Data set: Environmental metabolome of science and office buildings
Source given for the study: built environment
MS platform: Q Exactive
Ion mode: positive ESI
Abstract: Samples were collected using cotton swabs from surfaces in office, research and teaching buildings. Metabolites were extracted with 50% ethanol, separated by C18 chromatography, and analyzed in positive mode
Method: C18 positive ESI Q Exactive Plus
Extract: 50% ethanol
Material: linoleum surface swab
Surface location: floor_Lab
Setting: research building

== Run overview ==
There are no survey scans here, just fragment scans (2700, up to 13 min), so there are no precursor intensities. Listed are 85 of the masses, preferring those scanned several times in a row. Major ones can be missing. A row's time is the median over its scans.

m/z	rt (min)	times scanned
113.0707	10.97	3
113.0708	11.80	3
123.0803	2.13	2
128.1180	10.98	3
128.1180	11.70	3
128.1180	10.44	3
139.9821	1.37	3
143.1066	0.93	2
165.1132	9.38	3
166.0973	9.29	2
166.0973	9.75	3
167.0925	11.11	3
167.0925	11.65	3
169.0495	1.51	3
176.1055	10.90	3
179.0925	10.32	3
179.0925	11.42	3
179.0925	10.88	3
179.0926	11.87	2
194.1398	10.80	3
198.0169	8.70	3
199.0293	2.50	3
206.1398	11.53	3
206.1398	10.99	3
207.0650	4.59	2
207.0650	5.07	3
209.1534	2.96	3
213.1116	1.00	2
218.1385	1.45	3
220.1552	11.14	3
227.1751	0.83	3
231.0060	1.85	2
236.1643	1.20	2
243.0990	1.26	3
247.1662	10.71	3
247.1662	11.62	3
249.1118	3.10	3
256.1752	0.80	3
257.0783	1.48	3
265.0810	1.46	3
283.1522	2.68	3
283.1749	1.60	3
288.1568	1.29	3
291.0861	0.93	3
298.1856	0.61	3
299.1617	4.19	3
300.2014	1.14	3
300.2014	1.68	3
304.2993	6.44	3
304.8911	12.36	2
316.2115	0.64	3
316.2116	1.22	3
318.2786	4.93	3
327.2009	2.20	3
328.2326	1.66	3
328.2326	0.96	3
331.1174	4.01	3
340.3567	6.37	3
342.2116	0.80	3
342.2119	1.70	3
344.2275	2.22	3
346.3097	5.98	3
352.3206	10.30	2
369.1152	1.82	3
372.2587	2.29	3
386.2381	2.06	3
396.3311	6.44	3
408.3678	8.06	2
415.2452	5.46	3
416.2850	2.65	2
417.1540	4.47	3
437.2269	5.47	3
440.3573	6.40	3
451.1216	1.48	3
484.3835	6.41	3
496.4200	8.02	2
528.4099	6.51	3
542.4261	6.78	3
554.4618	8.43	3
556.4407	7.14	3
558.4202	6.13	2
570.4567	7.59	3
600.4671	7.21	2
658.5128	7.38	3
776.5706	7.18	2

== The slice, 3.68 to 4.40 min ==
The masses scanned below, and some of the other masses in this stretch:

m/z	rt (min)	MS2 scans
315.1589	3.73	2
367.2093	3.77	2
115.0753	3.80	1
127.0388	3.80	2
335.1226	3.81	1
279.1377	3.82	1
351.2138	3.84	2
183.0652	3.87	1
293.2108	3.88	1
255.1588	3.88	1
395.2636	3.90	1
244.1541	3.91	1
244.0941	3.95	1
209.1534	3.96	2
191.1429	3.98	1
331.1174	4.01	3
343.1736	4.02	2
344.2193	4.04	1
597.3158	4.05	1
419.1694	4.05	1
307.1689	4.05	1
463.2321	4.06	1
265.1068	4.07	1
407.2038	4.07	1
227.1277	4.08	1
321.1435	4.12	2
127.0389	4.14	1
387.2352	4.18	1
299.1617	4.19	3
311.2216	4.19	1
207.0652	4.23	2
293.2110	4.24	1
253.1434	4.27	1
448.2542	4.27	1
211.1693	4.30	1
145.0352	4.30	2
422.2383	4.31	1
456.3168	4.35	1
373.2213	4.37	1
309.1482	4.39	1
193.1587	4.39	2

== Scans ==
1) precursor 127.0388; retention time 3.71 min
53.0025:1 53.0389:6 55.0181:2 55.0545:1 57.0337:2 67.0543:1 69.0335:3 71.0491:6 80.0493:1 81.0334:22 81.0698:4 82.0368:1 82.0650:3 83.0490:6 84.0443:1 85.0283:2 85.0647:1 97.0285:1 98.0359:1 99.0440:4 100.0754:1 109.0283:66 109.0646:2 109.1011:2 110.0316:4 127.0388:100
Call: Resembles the [M+H-H2O]+ spectrum of 3,4-dihydroxyphenylglycol (OCC(O)c1ccc(O)c(O)c1, m/z 153.0546); the precursor differs by -C2H2. That gives C6H7O3+. Treat the relationship as a lead only.
Annotated peaks:
127.0388 precursor
109.0283 C6H5O2+ (H2O lost)
99.0440 C5H7O2+ (CO lost)
97.0285 C5H5O2+ (CH2O lost)
85.0283 C4H5O2+ (C2H2O lost)
83.0490 C5H7O+ (CO2 lost)
81.0334 C5H5O+ (CH2O2 lost)
71.0491 C4H7O+ (C2O2 lost)
69.0335 C4H5O+ (C2H2O2 lost)
57.0337 C3H5O+ (C3H2O2 lost)
55.0545 C4H7+ (C2O3 lost)
53.0389 C4H5+ (C2H2O3 lost)

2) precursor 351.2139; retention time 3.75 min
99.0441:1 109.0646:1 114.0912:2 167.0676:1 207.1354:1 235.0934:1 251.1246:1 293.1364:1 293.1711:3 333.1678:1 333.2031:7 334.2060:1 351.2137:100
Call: Ion C18H32NaO5+, likely [M+Na]+ of C18H32O5; structure open. (p = 0.98).
Annotated peaks:
351.2137 precursor
333.2031 C18H30NaO4+ (H2O lost)
293.1711 C15H26NaO4+ (C3H6O lost)
293.1364 C14H22NaO5+ (C4H10 lost)
251.1246 C12H20NaO4+
235.0934 C11H16NaO4+
207.1354 C11H20NaO2+
167.0676 C7H12NaO3+
109.0646 C7H9O+
99.0441 C5H7O2+

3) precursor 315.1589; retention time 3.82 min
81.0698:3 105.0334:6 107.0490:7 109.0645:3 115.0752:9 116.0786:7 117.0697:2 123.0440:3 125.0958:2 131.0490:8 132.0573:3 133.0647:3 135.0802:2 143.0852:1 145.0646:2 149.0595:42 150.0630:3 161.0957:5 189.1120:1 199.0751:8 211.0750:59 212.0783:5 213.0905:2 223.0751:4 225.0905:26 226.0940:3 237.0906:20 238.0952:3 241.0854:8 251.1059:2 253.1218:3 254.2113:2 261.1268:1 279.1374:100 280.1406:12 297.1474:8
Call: The ion is C19H23O4+. (p = 1.00).
Annotated peaks:
297.1474 C19H21O3+ (H2O lost)
279.1374 C19H19O2+ (2 H2O lost)
241.0854 C15H13O3+ (C4H10O lost)
237.0906 C16H13O2+
225.0905 C15H13O2+ (C4H10O2 lost)
211.0750 C14H11O2+
199.0751 C13H11O2+
161.0957 C11H13O+
149.0595 C9H9O2+
131.0490 C9H7O+
115.0752 C6H11O2+
107.0490 C7H7O+
105.0334 C7H5O+

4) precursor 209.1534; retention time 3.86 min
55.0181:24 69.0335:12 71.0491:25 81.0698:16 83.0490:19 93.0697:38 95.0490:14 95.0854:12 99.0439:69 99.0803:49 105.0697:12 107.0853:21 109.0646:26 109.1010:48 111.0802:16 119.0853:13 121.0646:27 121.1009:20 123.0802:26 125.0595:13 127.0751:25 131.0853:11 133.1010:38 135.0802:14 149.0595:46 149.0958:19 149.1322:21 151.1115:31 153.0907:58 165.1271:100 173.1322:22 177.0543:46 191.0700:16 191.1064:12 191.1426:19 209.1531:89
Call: The ion is C13H21O2+. (p = 1.00).
Annotated peaks:
209.1531 precursor
191.1426 C13H19O+ (H2O lost)
173.1322 C13H17+ (2 H2O lost)
165.1271 C11H17O+ (C2H4O lost)
153.0907 C9H13O2+ (C4H8 lost)
151.1115 C10H15O+ (C3H6O lost)
149.1322 C11H17+ (C2H4O2 lost)
149.0958 C10H13O+ (C3H8O lost)
135.0802 C9H11O+ (C4H10O lost)
133.1010 C10H13+ (C3H8O2 lost)
131.0853 C10H11+
127.0751 C7H11O2+ (C6H10 lost)
125.0595 C7H9O2+ (C6H12 lost)
123.0802 C8H11O+ (C5H10O lost)
121.1009 C9H13+ (C4H8O2 lost)
121.0646 C8H9O+ (C5H12O lost)
119.0853 C9H11+ (C4H10O2 lost)
111.0802 C7H11O+ (C6H10O lost)
109.1010 C8H13+
109.0646 C7H9O+
107.0853 C8H11+
105.0697 C8H9+
99.0803 C6H11O+
99.0439 C5H7O2+
95.0854 C7H11+
95.0490 C6H7O+
93.0697 C7H9+
83.0490 C5H7O+
81.0698 C6H9+
71.0491 C4H7O+
69.0335 C4H5O+
55.0181 C3H3O+

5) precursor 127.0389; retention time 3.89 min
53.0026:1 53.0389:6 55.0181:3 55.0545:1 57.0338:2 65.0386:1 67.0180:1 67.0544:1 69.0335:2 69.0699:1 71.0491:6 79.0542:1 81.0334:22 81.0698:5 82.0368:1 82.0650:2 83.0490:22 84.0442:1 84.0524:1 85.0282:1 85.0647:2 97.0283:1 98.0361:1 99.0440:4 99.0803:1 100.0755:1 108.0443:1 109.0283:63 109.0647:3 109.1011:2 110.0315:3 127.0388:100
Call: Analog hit: 3,4-dihydroxyphenylglycol | OCC(O)c1ccc(O)c(O)c1 | [M+H-H2O]+ | delta -26.0157 | -C2H2. Ion formula C6H7O3+. Treat the relationship as a lead only.
Annotated peaks:
127.0388 precursor
109.0283 C6H5O2+ (H2O lost)
99.0440 C5H7O2+ (CO lost)
97.0283 C5H5O2+ (CH2O lost)
85.0282 C4H5O2+ (C2H2O lost)
83.0490 C5H7O+ (CO2 lost)
81.0334 C5H5O+ (CH2O2 lost)
71.0491 C4H7O+ (C2O2 lost)
69.0335 C4H5O+ (C2H2O2 lost)
67.0180 C4H3O+ (C2H4O2 lost)
57.0338 C3H5O+ (C3H2O2 lost)
55.0545 C4H7+ (C2O3 lost)
53.0389 C4H5+ (C2H2O3 lost)

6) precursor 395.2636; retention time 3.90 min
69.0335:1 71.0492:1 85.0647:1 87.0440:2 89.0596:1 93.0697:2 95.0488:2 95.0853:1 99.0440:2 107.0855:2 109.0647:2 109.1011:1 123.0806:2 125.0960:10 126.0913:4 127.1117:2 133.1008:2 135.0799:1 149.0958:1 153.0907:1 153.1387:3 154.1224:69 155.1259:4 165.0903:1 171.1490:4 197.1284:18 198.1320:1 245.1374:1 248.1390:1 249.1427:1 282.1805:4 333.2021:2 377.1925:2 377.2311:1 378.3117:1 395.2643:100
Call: By mass alone: 171.1490 C9H19N2O+, 154.1224 C9H16NO+, 126.0913 C7H12NO+, 125.0960 C8H13O+.

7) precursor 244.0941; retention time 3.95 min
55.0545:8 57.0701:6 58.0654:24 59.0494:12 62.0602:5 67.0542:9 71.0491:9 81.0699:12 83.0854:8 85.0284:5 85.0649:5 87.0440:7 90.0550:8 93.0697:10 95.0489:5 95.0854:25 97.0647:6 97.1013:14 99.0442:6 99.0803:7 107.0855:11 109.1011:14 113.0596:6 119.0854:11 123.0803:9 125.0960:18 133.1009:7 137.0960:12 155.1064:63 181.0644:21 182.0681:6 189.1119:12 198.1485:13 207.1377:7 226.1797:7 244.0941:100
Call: By mass alone: 137.0960 C9H13O+, 133.1009 C10H13+, 125.0960 C8H13O+, 123.0803 C8H11O+, 119.0854 C9H11+, 113.0596 C6H9O2+, 109.1011 C8H13+, 107.0855 C8H11+, 99.0803 C6H11O+, 99.0442 C5H7O2+, 97.1013 C7H13+, 97.0647 C6H9O+, 95.0854 C7H11+, 95.0489 C6H7O+, 93.0697 C7H9+, 90.0550 C3H8NO2+, 87.0440 C4H7O2+, 85.0649 C5H9O+, 85.0284 C4H5O2+, 83.0854 C6H11+, 81.0699 C6H9+, 71.0491 C4H7O+, 67.0542 C5H7+, 62.0602 C2H8NO+, 59.0494 C3H7O+, 58.0654 C3H8N+, 57.0701 C4H9+, 55.0545 C4H7+. Ranked ion formulas (unconfirmed): C9H19KNO4+ 0.10.

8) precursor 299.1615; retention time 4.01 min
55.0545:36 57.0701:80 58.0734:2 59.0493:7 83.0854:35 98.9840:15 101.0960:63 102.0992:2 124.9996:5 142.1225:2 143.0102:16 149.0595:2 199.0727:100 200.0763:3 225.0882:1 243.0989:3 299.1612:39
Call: Putatively Bis(2-butoxyethyl) hydrogen phosphate (C12H27O6P, [M+H]+): CCCCOCCOP(=O)(O)OCCOCCCC.
Annotated peaks:
299.1612 precursor
199.0727 C6H16O5P+ from *OP(=O)(O)OCCOCCCC
143.0102 C2H8O5P+
101.0960 C6H13O+ from *CCOCCCC
98.9840 H4O4P+
83.0854 C6H11+
59.0493 C3H7O+
57.0701 C4H9+ from *CCCC
55.0545 C4H7+

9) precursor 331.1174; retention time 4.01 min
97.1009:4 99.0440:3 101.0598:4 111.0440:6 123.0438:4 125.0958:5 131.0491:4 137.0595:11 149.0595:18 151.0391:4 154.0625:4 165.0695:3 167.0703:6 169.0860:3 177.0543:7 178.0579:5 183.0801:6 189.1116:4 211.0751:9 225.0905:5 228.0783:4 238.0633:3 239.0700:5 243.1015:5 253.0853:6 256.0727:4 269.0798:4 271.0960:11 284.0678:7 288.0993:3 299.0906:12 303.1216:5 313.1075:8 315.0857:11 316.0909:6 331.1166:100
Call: The ion is C18H19O6+. (p = 1.00).
Annotated peaks:
331.1166 precursor
315.0857 C17H15O6+ (CH4 lost)
313.1075 C18H17O5+ (H2O lost)
303.1216 C17H19O5+ (CO lost)
299.0906 C17H15O5+ (CH4O lost)
288.0993 C16H16O5+•
284.0678 C16H12O5+•
271.0960 C16H15O4+ (C2H4O2 lost)
269.0798 C16H13O4+ (C2H6O2 lost)
256.0727 C15H12O4+•
253.0853 C16H13O3+ (C2H6O3 lost)
243.1015 C15H15O3+ (C3H4O3 lost)
239.0700 C15H11O3+ (C3H8O3 lost)
228.0783 C14H12O3+•
225.0905 C15H13O2+
211.0751 C14H11O2+
183.0801 C13H11O+
177.0543 C10H9O3+
169.0860 C9H13O3+
167.0703 C9H11O3+
165.0695 C13H9+
154.0625 C8H10O3+•
151.0391 C8H7O3+
149.0595 C9H9O2+
137.0595 C8H9O2+
131.0491 C9H7O+
125.0958 C8H13O+
123.0438 C7H7O2+
111.0440 C6H7O2+
101.0598 C5H9O2+
99.0440 C5H7O2+
97.1009 C7H13+

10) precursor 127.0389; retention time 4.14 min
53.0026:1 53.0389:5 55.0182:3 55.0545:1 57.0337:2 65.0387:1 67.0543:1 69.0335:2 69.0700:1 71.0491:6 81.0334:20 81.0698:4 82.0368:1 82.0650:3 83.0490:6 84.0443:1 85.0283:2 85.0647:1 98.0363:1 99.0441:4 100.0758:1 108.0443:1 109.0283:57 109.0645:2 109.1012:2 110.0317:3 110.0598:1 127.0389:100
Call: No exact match. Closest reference: 3,4-dihydroxyphenylglycol, OCC(O)c1ccc(O)c(O)c1 ([M+H-H2O]+ 153.0546), shifted by -26.0157 (-C2H2). Ion formula C6H7O3+. The link is tentative.
Annotated peaks:
127.0389 precursor
109.0283 C6H5O2+ (H2O lost)
99.0441 C5H7O2+ (CO lost)
85.0283 C4H5O2+ (C2H2O lost)
83.0490 C5H7O+ (CO2 lost)
81.0334 C5H5O+ (CH2O2 lost)
71.0491 C4H7O+ (C2O2 lost)
69.0335 C4H5O+ (C2H2O2 lost)
57.0337 C3H5O+ (C3H2O2 lost)
55.0545 C4H7+ (C2O3 lost)
53.0389 C4H5+ (C2H2O3 lost)

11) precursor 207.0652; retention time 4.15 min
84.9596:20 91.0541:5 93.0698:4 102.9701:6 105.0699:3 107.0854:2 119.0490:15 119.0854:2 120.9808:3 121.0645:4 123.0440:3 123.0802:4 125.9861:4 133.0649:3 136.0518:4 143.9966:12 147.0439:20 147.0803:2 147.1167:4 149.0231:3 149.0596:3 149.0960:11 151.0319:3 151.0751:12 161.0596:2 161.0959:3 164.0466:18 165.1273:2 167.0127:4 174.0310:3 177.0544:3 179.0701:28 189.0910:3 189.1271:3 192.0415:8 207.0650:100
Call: Ion C11H11O4+, likely [M+H]+ of C11H10O4; structure open. (p = 0.95).
Annotated peaks:
207.0650 precursor
192.0415 C10H8O4+•
179.0701 C10H11O3+ (CO lost)
177.0544 C10H9O3+ (CH2O lost)
164.0466 C9H8O3+•
161.0596 C10H9O2+ (CH2O2 lost)
151.0751 C9H11O2+ (C2O2 lost)
149.0596 C9H9O2+ (C2H2O2 lost)
149.0231 C8H5O3+ (C3H6O lost)
147.0439 C9H7O2+ (C2H4O2 lost)
136.0518 C8H8O2+•
133.0649 C9H9O+ (C2H2O3 lost)
123.0802 C8H11O+ (C3O3 lost)
123.0440 C7H7O2+ (C4H4O2 lost)
121.0645 C8H9O+ (C3H2O3 lost)
119.0854 C9H11+ (C2O4 lost)
119.0490 C8H7O+ (C3H4O3 lost)
107.0854 C8H11+ (C3O4 lost)
105.0699 C8H9+
93.0698 C7H9+
91.0541 C7H7+

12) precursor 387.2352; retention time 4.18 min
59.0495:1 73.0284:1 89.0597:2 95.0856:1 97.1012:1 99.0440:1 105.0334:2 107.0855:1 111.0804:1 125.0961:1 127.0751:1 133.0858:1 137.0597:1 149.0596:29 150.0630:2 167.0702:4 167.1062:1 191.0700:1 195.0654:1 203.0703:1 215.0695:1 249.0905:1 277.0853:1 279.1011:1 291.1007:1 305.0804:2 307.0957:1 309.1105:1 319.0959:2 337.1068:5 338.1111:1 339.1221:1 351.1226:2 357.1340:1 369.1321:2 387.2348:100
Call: By mass alone: 167.0702 C9H11O3+, 89.0597 C4H9O2+.

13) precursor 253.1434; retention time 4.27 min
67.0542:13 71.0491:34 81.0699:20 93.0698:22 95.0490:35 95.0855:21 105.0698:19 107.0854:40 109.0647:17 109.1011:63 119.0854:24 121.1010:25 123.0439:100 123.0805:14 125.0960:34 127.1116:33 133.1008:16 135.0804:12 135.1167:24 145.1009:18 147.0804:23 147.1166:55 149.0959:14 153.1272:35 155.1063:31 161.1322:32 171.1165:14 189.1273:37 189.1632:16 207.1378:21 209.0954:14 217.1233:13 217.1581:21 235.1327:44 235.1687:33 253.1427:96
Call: The ion is C14H21O4+. (p = 1.00).
Annotated peaks:
253.1427 precursor
235.1327 C14H19O3+ (H2O lost)
207.1378 C13H19O2+ (CH2O2 lost)
189.1273 C13H17O+ (CH2O2 + H2O lost)
171.1165 C13H15+
161.1322 C12H17+ (C2H4O4 lost)
155.1063 C9H15O2+ (C5H6O2 lost)
153.1272 C10H17O+
149.0959 C10H13O+
147.1166 C11H15+
147.0804 C10H11O+
145.1009 C11H13+
135.1167 C10H15+
135.0804 C9H11O+
133.1008 C10H13+
127.1116 C8H15O+
125.0960 C8H13O+
123.0805 C8H11O+
123.0439 C7H7O2+
121.1010 C9H13+
119.0854 C9H11+
109.1011 C8H13+
109.0647 C7H9O+
107.0854 C8H11+
105.0698 C8H9+
95.0855 C7H11+
95.0490 C6H7O+
93.0698 C7H9+
81.0699 C6H9+
71.0491 C4H7O+
67.0542 C5H7+

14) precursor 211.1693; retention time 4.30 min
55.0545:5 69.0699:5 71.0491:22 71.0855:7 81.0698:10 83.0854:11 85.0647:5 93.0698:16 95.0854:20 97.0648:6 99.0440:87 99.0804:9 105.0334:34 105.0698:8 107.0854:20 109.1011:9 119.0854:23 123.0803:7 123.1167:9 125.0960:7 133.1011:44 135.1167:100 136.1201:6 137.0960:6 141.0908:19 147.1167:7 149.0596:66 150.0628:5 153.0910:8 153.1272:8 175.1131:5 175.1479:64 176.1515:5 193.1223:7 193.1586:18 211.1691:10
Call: Ion C13H23O2+, likely [M+H]+ of C13H22O2; structure open. (p = 0.99).
Annotated peaks:
211.1691 precursor
193.1586 C13H21O+ (H2O lost)
175.1479 C13H19+ (2 H2O lost)
153.1272 C10H17O+ (C3H6O lost)
153.0910 C9H13O2+ (C4H10 lost)
147.1167 C11H15+
141.0908 C8H13O2+ (C5H10 lost)
137.0960 C9H13O+ (C4H10O lost)
135.1167 C10H15+ (C3H8O2 lost)
133.1011 C10H13+
125.0960 C8H13O+ (C5H10O lost)
123.1167 C9H15+ (C4H8O2 lost)
123.0803 C8H11O+ (C5H12O lost)
109.1011 C8H13+
107.0854 C8H11+
105.0698 C8H9+
99.0804 C6H11O+
99.0440 C5H7O2+
97.0648 C6H9O+
95.0854 C7H11+
93.0698 C7H9+
85.0647 C5H9O+
83.0854 C6H11+
81.0698 C6H9+
71.0855 C5H11+
71.0491 C4H7O+
69.0699 C5H9+
55.0545 C4H7+

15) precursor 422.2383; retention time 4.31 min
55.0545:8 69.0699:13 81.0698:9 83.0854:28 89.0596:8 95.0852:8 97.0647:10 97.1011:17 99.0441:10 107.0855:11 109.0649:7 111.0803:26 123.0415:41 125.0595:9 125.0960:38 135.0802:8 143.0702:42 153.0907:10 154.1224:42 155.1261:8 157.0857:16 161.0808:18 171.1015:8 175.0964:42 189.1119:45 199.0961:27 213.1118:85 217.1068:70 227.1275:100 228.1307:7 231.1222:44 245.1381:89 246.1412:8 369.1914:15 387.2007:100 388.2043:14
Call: The ion is C19H36NO9+. (p = 1.00).
Annotated peaks:
387.2007 C19H31O8+ (H2O + NH3 lost)
369.1914 C19H29O7+ (2 H2O + NH3 lost)
245.1381 C12H21O5+
231.1222 C11H19O5+
227.1275 C12H19O4+
217.1068 C10H17O5+
213.1118 C11H17O4+
199.0961 C10H15O4+
189.1119 C9H17O4+
175.0964 C8H15O4+
171.1015 C9H15O3+
161.0808 C7H13O4+
157.0857 C8H13O3+
154.1224 C9H16NO+
153.0907 C9H13O2+
143.0702 C7H11O3+
135.0802 C9H11O+
125.0960 C8H13O+
125.0595 C7H9O2+
111.0803 C7H11O+
109.0649 C7H9O+
107.0855 C8H11+
99.0441 C5H7O2+
97.1011 C7H13+
97.0647 C6H9O+
95.0852 C7H11+
89.0596 C4H9O2+
83.0854 C6H11+
81.0698 C6H9+
69.0699 C5H9+
55.0545 C4H7+

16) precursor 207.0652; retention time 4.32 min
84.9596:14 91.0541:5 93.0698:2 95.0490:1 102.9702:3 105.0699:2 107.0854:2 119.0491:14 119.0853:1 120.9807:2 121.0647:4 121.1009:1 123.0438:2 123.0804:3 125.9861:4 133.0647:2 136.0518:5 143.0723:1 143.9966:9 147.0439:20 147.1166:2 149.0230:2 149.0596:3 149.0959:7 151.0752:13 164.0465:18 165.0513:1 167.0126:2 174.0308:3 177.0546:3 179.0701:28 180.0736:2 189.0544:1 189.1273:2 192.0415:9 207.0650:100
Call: The ion is C11H11O4+. (p = 1.00).
Annotated peaks:
207.0650 precursor
192.0415 C10H8O4+•
189.0544 C11H9O3+ (H2O lost)
179.0701 C10H11O3+ (CO lost)
177.0546 C10H9O3+ (CH2O lost)
164.0465 C9H8O3+•
151.0752 C9H11O2+ (C2O2 lost)
149.0596 C9H9O2+ (C2H2O2 lost)
149.0230 C8H5O3+ (C3H6O lost)
147.0439 C9H7O2+ (C2H4O2 lost)
136.0518 C8H8O2+•
133.0647 C9H9O+ (C2H2O3 lost)
123.0804 C8H11O+ (C3O3 lost)
123.0438 C7H7O2+ (C4H4O2 lost)
121.0647 C8H9O+ (C3H2O3 lost)
119.0853 C9H11+ (C2O4 lost)
119.0491 C8H7O+ (C3H4O3 lost)
107.0854 C8H11+ (C3O4 lost)
105.0699 C8H9+
95.0490 C6H7O+
93.0698 C7H9+
91.0541 C7H7+

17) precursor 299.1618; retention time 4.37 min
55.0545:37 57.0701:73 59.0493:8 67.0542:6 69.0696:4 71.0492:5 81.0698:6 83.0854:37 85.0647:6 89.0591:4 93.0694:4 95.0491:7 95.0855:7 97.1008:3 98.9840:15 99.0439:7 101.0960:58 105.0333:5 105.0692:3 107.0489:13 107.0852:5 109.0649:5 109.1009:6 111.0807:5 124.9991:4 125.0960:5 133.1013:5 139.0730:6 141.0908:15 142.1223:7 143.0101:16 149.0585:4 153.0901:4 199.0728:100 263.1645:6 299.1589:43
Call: [M+H]+ of C12H27O6P: Bis(2-butoxyethyl) hydrogen phosphate, CCCCOCCOP(=O)(O)OCCOCCCC, or an isomer much like it. (p = 0.91). Likely class: Organic phosphoric acids and derivatives.
Annotated peaks:
299.1589 precursor
199.0728 C6H16O5P+
143.0101 C2H8O5P+
141.0908 C8H13O2+
133.1013 C10H13+
125.0960 C8H13O+
124.9991 C2H6O4P+
111.0807 C7H11O+
109.1009 C8H13+
109.0649 C7H9O+
107.0852 C8H11+
107.0489 C7H7O+
105.0333 C7H5O+
101.0960 C6H13O+
99.0439 C5H7O2+
98.9840 H4O4P+
95.0855 C7H11+
95.0491 C6H7O+
93.0694 C7H9+
89.0591 C4H9O2+
85.0647 C5H9O+
83.0854 C6H11+
81.0698 C6H9+
71.0492 C4H7O+
67.0542 C5H7+
59.0493 C3H7O+
57.0701 C4H9+
55.0545 C4H7+
Candidates for C12H27O6P [M+H]+, with the chance of each:
0.50 Bis(2-butoxyethyl) hydrogen phosphate, CCCCOCCOP(=O)(O)OCCOCCCC
0.50 not listed

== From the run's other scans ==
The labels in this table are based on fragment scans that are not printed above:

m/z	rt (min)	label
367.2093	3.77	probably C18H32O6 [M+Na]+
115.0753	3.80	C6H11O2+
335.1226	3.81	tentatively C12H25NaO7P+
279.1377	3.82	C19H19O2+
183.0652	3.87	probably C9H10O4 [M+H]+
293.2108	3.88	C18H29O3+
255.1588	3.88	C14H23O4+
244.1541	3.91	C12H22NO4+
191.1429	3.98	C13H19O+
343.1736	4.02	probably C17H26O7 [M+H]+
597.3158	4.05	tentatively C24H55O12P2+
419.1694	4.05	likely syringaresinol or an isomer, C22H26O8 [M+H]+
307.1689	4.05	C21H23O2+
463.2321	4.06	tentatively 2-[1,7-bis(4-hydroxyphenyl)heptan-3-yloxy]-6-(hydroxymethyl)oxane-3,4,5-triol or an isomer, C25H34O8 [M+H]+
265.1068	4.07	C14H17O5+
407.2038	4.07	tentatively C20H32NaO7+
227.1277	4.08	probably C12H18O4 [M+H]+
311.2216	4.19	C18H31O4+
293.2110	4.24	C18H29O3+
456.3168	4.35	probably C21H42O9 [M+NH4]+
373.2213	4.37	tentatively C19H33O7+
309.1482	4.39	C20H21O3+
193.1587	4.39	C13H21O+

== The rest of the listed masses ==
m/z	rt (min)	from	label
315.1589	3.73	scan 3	C19H23O4+
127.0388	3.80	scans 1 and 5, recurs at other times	C6H7O3+ (perhaps background, or a peak's tail)
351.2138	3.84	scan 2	probably C18H32O5 [M+Na]+
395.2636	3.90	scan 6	unlabelled
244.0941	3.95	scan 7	unlabelled
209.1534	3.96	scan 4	C13H21O2+
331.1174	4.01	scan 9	C18H19O6+
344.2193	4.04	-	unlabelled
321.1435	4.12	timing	probably [M+Na]+ of the molecule that gives 299.1617 (putatively Bis(2-butoxyethyl) hydrogen phosphate), usually a lab contaminant
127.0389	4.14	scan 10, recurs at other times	C6H7O3+ (perhaps background, or a peak's tail)
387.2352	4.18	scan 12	unlabelled
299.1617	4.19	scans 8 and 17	putatively Bis(2-butoxyethyl) hydrogen phosphate, C12H27O6P [M+H]+, usually a lab contaminant
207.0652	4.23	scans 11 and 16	probably C11H10O4 [M+H]+
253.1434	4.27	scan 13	C14H21O4+
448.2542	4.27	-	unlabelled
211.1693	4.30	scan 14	probably C13H22O2 [M+H]+
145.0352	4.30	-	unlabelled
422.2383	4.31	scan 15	C19H36NO9+

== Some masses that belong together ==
- At 4.19 min, 2 masses probably come from one molecule, putatively Bis(2-butoxyethyl) hydrogen phosphate (C12H27O6P), usually a lab contaminant: 299.1617 [M+H]+ and 321.1435 [M+Na]+.